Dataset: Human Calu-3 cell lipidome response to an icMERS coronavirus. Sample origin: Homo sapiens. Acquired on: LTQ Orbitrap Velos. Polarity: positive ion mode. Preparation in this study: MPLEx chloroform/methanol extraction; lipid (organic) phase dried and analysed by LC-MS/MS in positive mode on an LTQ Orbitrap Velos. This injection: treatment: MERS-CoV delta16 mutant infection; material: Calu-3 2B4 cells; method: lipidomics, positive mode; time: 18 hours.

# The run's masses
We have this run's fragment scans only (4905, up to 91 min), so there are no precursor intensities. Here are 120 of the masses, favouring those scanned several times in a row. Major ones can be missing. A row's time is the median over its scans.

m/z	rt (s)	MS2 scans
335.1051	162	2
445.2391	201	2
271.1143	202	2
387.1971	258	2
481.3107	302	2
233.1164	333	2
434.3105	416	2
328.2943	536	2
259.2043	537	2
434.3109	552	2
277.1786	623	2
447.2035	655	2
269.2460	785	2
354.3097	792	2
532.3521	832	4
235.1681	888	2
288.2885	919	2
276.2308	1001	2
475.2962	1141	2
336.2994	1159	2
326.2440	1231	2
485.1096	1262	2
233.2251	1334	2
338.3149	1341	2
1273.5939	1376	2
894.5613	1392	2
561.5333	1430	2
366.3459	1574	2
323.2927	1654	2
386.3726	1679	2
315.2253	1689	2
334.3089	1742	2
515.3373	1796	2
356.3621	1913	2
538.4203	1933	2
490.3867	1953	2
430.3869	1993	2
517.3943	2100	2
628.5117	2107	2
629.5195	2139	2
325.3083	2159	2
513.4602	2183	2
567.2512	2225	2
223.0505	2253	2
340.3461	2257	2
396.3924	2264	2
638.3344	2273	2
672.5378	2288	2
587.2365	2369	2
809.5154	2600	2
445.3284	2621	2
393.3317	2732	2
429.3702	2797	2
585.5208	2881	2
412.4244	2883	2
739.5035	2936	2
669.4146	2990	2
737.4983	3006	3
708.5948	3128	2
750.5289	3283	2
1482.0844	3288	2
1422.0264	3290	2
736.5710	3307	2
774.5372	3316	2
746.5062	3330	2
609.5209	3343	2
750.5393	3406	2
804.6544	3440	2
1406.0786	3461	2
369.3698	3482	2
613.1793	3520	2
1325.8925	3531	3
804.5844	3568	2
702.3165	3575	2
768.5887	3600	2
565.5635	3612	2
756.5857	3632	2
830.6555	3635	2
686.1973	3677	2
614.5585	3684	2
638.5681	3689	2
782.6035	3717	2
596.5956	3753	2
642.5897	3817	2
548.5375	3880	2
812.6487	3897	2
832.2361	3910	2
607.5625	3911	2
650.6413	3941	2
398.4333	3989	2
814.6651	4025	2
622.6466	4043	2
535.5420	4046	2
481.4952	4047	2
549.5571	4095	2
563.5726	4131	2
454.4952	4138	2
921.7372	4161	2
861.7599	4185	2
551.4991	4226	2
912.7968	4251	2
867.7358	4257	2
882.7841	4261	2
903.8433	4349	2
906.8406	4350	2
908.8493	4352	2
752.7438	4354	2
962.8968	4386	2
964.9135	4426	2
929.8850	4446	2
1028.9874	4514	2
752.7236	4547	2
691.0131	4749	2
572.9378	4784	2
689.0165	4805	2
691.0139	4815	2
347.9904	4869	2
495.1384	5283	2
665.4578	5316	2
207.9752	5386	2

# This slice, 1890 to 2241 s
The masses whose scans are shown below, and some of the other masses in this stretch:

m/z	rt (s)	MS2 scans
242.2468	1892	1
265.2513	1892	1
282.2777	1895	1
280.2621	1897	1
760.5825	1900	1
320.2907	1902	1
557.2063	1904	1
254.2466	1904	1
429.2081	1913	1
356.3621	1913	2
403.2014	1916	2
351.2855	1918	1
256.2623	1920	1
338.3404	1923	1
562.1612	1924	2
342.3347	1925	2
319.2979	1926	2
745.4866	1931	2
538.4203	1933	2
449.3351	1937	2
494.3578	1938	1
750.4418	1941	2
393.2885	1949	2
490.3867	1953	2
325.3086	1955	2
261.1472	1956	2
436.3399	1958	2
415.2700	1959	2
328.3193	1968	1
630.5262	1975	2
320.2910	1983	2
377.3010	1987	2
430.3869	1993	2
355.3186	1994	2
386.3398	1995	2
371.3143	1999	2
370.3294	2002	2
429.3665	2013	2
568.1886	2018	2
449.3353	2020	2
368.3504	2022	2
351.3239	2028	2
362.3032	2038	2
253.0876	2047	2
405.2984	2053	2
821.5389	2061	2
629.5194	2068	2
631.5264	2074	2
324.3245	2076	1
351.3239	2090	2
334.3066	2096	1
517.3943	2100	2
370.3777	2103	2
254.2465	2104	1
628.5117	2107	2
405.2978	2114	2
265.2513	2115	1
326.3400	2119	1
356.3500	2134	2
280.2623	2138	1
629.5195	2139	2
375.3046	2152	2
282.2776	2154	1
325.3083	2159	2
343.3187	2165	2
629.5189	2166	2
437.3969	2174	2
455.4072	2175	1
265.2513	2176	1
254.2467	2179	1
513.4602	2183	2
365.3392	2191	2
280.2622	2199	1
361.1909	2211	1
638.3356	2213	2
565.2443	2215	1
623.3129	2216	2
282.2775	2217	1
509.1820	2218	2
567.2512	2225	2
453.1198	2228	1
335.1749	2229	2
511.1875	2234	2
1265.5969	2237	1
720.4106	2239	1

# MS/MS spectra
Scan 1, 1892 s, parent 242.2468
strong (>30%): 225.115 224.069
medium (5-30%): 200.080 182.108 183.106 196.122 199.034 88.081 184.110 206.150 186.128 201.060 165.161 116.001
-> Ion formula probably C15H32NO+. A better scan would help confirm this. Much of the strong signal is not assigned to this ion.

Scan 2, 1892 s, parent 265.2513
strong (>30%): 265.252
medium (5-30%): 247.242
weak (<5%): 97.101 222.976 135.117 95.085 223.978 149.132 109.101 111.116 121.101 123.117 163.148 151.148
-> Probably FA 18:1, C18H34O2, as [M+H-H2O]+. Estimated probability 0.82.

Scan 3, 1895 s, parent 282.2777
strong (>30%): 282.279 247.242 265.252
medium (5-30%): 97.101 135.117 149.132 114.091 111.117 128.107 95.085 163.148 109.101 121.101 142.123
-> [M+H]+ of FA 18:1 amide, C18H35NO; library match, given at the level the spectrum supports. Class: fatty acid amide.

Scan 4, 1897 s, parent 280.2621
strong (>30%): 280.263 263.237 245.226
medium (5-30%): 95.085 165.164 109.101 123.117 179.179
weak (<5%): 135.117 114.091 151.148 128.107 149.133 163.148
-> The ion is C18H34NO+. Estimated probability 1.00. Likely class: Fatty Acyls.

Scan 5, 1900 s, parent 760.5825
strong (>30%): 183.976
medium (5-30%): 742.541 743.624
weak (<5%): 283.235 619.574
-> Ion formula probably C42H83NO8P+. A better scan would help confirm this. Estimated probability 0.73.

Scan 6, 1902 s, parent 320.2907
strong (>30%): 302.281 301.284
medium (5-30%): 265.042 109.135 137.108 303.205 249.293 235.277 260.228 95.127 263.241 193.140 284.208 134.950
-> Ion formula probably C19H39NNaO+.

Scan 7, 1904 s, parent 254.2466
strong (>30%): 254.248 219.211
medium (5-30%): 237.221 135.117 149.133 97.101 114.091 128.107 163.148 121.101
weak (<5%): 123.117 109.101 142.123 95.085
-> Likely formula C16H31NO ([M+H]+, ion C16H32NO+). Estimated probability 0.91. Likely class: Fatty Acyls.

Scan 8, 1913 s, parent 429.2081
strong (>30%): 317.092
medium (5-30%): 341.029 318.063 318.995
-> The ion is C20H38NaO4S2+. This ion alone may not settle the call.

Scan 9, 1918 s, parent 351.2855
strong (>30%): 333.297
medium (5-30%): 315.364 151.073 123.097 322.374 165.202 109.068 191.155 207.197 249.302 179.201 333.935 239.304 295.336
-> Ion formula probably C20H40NaO3+. This ion alone may not settle the call. Much of the strong signal is not assigned to this ion.

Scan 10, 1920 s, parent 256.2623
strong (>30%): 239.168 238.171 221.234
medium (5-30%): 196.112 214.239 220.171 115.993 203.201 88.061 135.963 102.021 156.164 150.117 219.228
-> Ion formula probably C16H34NO+. Much of the strong signal is not assigned to this ion.

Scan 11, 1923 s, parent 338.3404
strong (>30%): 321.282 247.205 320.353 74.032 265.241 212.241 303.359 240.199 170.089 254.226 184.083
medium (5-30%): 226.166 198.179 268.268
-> Ion formula probably C22H44NO+. A better scan would help confirm this.

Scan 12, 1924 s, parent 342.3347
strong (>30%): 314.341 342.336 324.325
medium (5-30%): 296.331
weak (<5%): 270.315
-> Likely formula C21H43NO2 ([M+H]+, ion C21H44NO2+). Estimated probability 0.89.

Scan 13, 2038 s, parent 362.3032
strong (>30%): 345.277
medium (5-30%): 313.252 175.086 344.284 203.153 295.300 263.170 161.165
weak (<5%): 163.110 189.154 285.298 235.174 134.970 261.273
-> The ion is C23H40NO2+. Estimated probability 0.96.

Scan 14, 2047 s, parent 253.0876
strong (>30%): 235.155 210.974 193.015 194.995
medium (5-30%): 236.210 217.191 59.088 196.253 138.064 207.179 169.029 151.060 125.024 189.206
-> Fragments with one fitting formula: 125.024 C6H5O3+.

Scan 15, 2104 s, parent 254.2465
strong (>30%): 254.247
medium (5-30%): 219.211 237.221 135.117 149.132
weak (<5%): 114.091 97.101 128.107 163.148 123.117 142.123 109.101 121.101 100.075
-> Likely formula C16H31NO ([M+H]+, ion C16H32NO+). Estimated probability 0.91. Likely class: Fatty Acyls.

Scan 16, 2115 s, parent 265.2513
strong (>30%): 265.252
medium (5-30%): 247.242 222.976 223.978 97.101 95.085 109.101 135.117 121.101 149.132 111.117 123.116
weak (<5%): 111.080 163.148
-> The ion is C18H33O+. Estimated probability 1.00.

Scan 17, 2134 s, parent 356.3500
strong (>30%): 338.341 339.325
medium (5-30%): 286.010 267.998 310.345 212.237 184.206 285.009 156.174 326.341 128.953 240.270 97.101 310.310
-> The ion is C22H46NO2+. Estimated probability 1.00.

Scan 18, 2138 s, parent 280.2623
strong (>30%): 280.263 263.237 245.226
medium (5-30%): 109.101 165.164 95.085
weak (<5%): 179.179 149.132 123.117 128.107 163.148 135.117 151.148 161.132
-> The ion is C18H34NO+. Estimated probability 1.00.

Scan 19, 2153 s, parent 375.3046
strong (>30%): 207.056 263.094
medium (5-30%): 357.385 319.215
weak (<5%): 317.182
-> Ion formula probably C28H39+. A better scan would help confirm this. Much of the strong signal is not assigned to this ion.

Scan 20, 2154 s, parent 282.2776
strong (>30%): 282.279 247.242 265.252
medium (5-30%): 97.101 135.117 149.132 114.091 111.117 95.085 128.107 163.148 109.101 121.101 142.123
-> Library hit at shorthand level: FA 18:1 amide | C18H35NO | [M+H]+. The chain is known only by its carbons and double bonds.

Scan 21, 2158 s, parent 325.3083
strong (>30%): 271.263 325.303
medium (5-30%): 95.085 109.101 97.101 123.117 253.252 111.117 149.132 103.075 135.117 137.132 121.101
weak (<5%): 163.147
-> The ion is C21H41O2+. Estimated probability 0.94.
Candidates, with the chance of each:
  18% cyclobutyl heptadecanoate, CCCCCCCCCCCCCCCCC(=O)OC1CCC1 as [M+H]+
  3% CCCCCCCCCCCCCCCCC(=O)OC(C)C(C)O as [M+H-H2O]+
  79% not listed

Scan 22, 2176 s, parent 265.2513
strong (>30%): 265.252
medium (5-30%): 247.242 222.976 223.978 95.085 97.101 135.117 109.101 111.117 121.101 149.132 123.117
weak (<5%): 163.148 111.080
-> The ion is C18H33O+. Estimated probability 1.00. Likely class: Fatty Acyls.

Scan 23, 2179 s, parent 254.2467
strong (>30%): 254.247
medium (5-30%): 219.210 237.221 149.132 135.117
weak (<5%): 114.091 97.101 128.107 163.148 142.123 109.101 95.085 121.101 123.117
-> Likely formula C16H31NO ([M+H]+, ion C16H32NO+). Estimated probability 0.91. Likely class: Fatty Acyls.

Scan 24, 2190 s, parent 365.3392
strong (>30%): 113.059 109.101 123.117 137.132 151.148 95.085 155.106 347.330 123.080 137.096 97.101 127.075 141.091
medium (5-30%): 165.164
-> The ion is C24H45O2+. Estimated probability 0.96.

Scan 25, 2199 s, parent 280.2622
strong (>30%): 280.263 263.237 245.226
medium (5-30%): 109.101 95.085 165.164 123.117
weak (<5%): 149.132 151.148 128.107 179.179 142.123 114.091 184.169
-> The ion is C18H34NO+. Estimated probability 1.00. Likely class: Fatty Acyls.

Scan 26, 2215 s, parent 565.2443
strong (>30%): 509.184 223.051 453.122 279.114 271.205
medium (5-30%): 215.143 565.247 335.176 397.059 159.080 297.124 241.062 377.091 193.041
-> Ion formula probably C29H43O7P2+. Estimated probability 0.58.

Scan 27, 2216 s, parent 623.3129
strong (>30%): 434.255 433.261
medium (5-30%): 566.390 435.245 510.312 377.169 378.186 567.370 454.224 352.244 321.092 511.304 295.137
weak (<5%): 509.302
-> Ion formula probably C33H51O7P2+. What was isolated is the M+2 isotope of that ion.

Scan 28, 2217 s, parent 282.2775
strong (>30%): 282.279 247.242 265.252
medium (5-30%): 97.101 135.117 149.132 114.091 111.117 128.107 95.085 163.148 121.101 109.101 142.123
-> Tentatively the lipid FA 18:1 amide (C18H35NO, [M+H]+). Estimated probability 0.61.

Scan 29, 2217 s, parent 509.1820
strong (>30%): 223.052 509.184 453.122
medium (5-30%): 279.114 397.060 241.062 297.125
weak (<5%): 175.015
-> Likely metal adduct ion. Estimated probability 0.66.

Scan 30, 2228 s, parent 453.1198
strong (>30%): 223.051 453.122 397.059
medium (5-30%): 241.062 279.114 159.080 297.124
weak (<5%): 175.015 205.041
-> Candidate ion formulas, none certain: C21H27O7P2+ 0.32. Neutral losses: C4H8 to 397.059.

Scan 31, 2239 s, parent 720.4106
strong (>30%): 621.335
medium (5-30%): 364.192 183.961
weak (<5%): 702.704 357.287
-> Candidate ion formulas, none certain: C35H62NO14+ 0.08.

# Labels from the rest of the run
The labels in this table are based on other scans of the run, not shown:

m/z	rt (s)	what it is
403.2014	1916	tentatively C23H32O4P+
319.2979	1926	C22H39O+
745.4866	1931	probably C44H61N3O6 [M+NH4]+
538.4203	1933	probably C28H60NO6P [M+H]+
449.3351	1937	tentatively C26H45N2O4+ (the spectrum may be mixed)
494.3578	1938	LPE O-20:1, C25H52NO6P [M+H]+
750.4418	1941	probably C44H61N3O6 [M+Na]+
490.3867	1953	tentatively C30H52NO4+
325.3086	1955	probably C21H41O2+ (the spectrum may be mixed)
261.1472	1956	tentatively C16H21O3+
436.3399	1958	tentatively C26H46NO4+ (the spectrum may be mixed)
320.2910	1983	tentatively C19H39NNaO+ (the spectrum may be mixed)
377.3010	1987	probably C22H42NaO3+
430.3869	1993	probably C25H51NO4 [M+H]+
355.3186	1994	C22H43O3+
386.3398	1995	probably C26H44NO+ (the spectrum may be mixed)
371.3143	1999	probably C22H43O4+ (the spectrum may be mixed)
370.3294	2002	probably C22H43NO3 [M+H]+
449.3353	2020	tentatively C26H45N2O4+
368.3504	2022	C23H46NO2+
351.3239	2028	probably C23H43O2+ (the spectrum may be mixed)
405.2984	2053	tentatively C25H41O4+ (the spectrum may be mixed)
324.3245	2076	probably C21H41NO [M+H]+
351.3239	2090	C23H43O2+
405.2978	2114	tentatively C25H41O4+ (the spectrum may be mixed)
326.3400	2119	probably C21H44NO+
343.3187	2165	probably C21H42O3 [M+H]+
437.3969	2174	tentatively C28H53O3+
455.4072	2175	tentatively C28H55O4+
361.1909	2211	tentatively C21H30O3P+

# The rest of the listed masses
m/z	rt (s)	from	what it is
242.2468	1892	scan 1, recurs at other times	tentatively C15H32NO+ (the spectrum may be mixed) (perhaps background, or a peak's tail)
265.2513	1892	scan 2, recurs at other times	likely FA 18:1, C18H34O2 [M+H-H2O]+ (perhaps background, or a peak's tail)
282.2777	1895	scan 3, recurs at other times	putatively FA 18:1 amide, C18H35NO [M+H]+, usually a lab contaminant (perhaps background, or a peak's tail)
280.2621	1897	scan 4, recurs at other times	C18H34NO+ (perhaps background, or a peak's tail)
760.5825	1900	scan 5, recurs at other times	tentatively C42H83NO8P+ (perhaps background, or a peak's tail)
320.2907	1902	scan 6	tentatively C19H39NNaO+
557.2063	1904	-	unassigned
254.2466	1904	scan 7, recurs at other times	probably C16H31NO [M+H]+ (perhaps background, or a peak's tail)
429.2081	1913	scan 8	probably C20H38NaO4S2+
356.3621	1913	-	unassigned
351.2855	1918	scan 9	tentatively C20H40NaO3+ (the spectrum may be mixed)
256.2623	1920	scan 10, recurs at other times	tentatively C16H34NO+ (the spectrum may be mixed) (perhaps background, or a peak's tail)
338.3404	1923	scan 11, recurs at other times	tentatively C22H44NO+ (perhaps background, or a peak's tail)
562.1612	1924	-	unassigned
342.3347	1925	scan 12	probably C21H43NO2 [M+H]+
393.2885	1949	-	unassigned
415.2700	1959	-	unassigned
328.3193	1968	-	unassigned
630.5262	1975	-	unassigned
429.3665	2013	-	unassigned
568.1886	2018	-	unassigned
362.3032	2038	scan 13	C23H40NO2+
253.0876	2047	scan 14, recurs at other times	unassigned (perhaps background, or a peak's tail)
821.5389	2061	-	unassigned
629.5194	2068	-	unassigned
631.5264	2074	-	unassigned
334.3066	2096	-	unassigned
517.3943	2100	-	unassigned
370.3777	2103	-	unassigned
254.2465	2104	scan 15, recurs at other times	probably C16H31NO [M+H]+ (perhaps background, or a peak's tail)
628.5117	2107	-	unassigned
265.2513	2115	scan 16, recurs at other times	C18H33O+ (perhaps background, or a peak's tail)
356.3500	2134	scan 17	C22H46NO2+
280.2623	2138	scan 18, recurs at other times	C18H34NO+ (perhaps background, or a peak's tail)
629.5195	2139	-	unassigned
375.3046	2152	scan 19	tentatively C28H39+ (the spectrum may be mixed)
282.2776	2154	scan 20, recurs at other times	putatively FA 18:1 amide, C18H35NO [M+H]+, usually a lab contaminant (perhaps background, or a peak's tail)
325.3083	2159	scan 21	C21H41O2+
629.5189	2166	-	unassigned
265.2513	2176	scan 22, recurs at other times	C18H33O+ (perhaps background, or a peak's tail)
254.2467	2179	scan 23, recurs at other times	probably C16H31NO [M+H]+ (perhaps background, or a peak's tail)
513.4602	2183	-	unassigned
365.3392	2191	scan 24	C24H45O2+
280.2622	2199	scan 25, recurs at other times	C18H34NO+ (perhaps background, or a peak's tail)
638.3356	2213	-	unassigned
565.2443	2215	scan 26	tentatively C29H43O7P2+
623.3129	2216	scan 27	perhaps an isotope peak of C33H51O7P2+
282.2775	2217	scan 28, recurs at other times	tentatively FA 18:1 amide, C18H35NO [M+H]+, usually a lab contaminant (perhaps background, or a peak's tail)
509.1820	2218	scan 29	probably a metal adduct ion
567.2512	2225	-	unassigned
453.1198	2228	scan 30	unassigned
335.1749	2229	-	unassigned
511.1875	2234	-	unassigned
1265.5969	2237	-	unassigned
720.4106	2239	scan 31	unassigned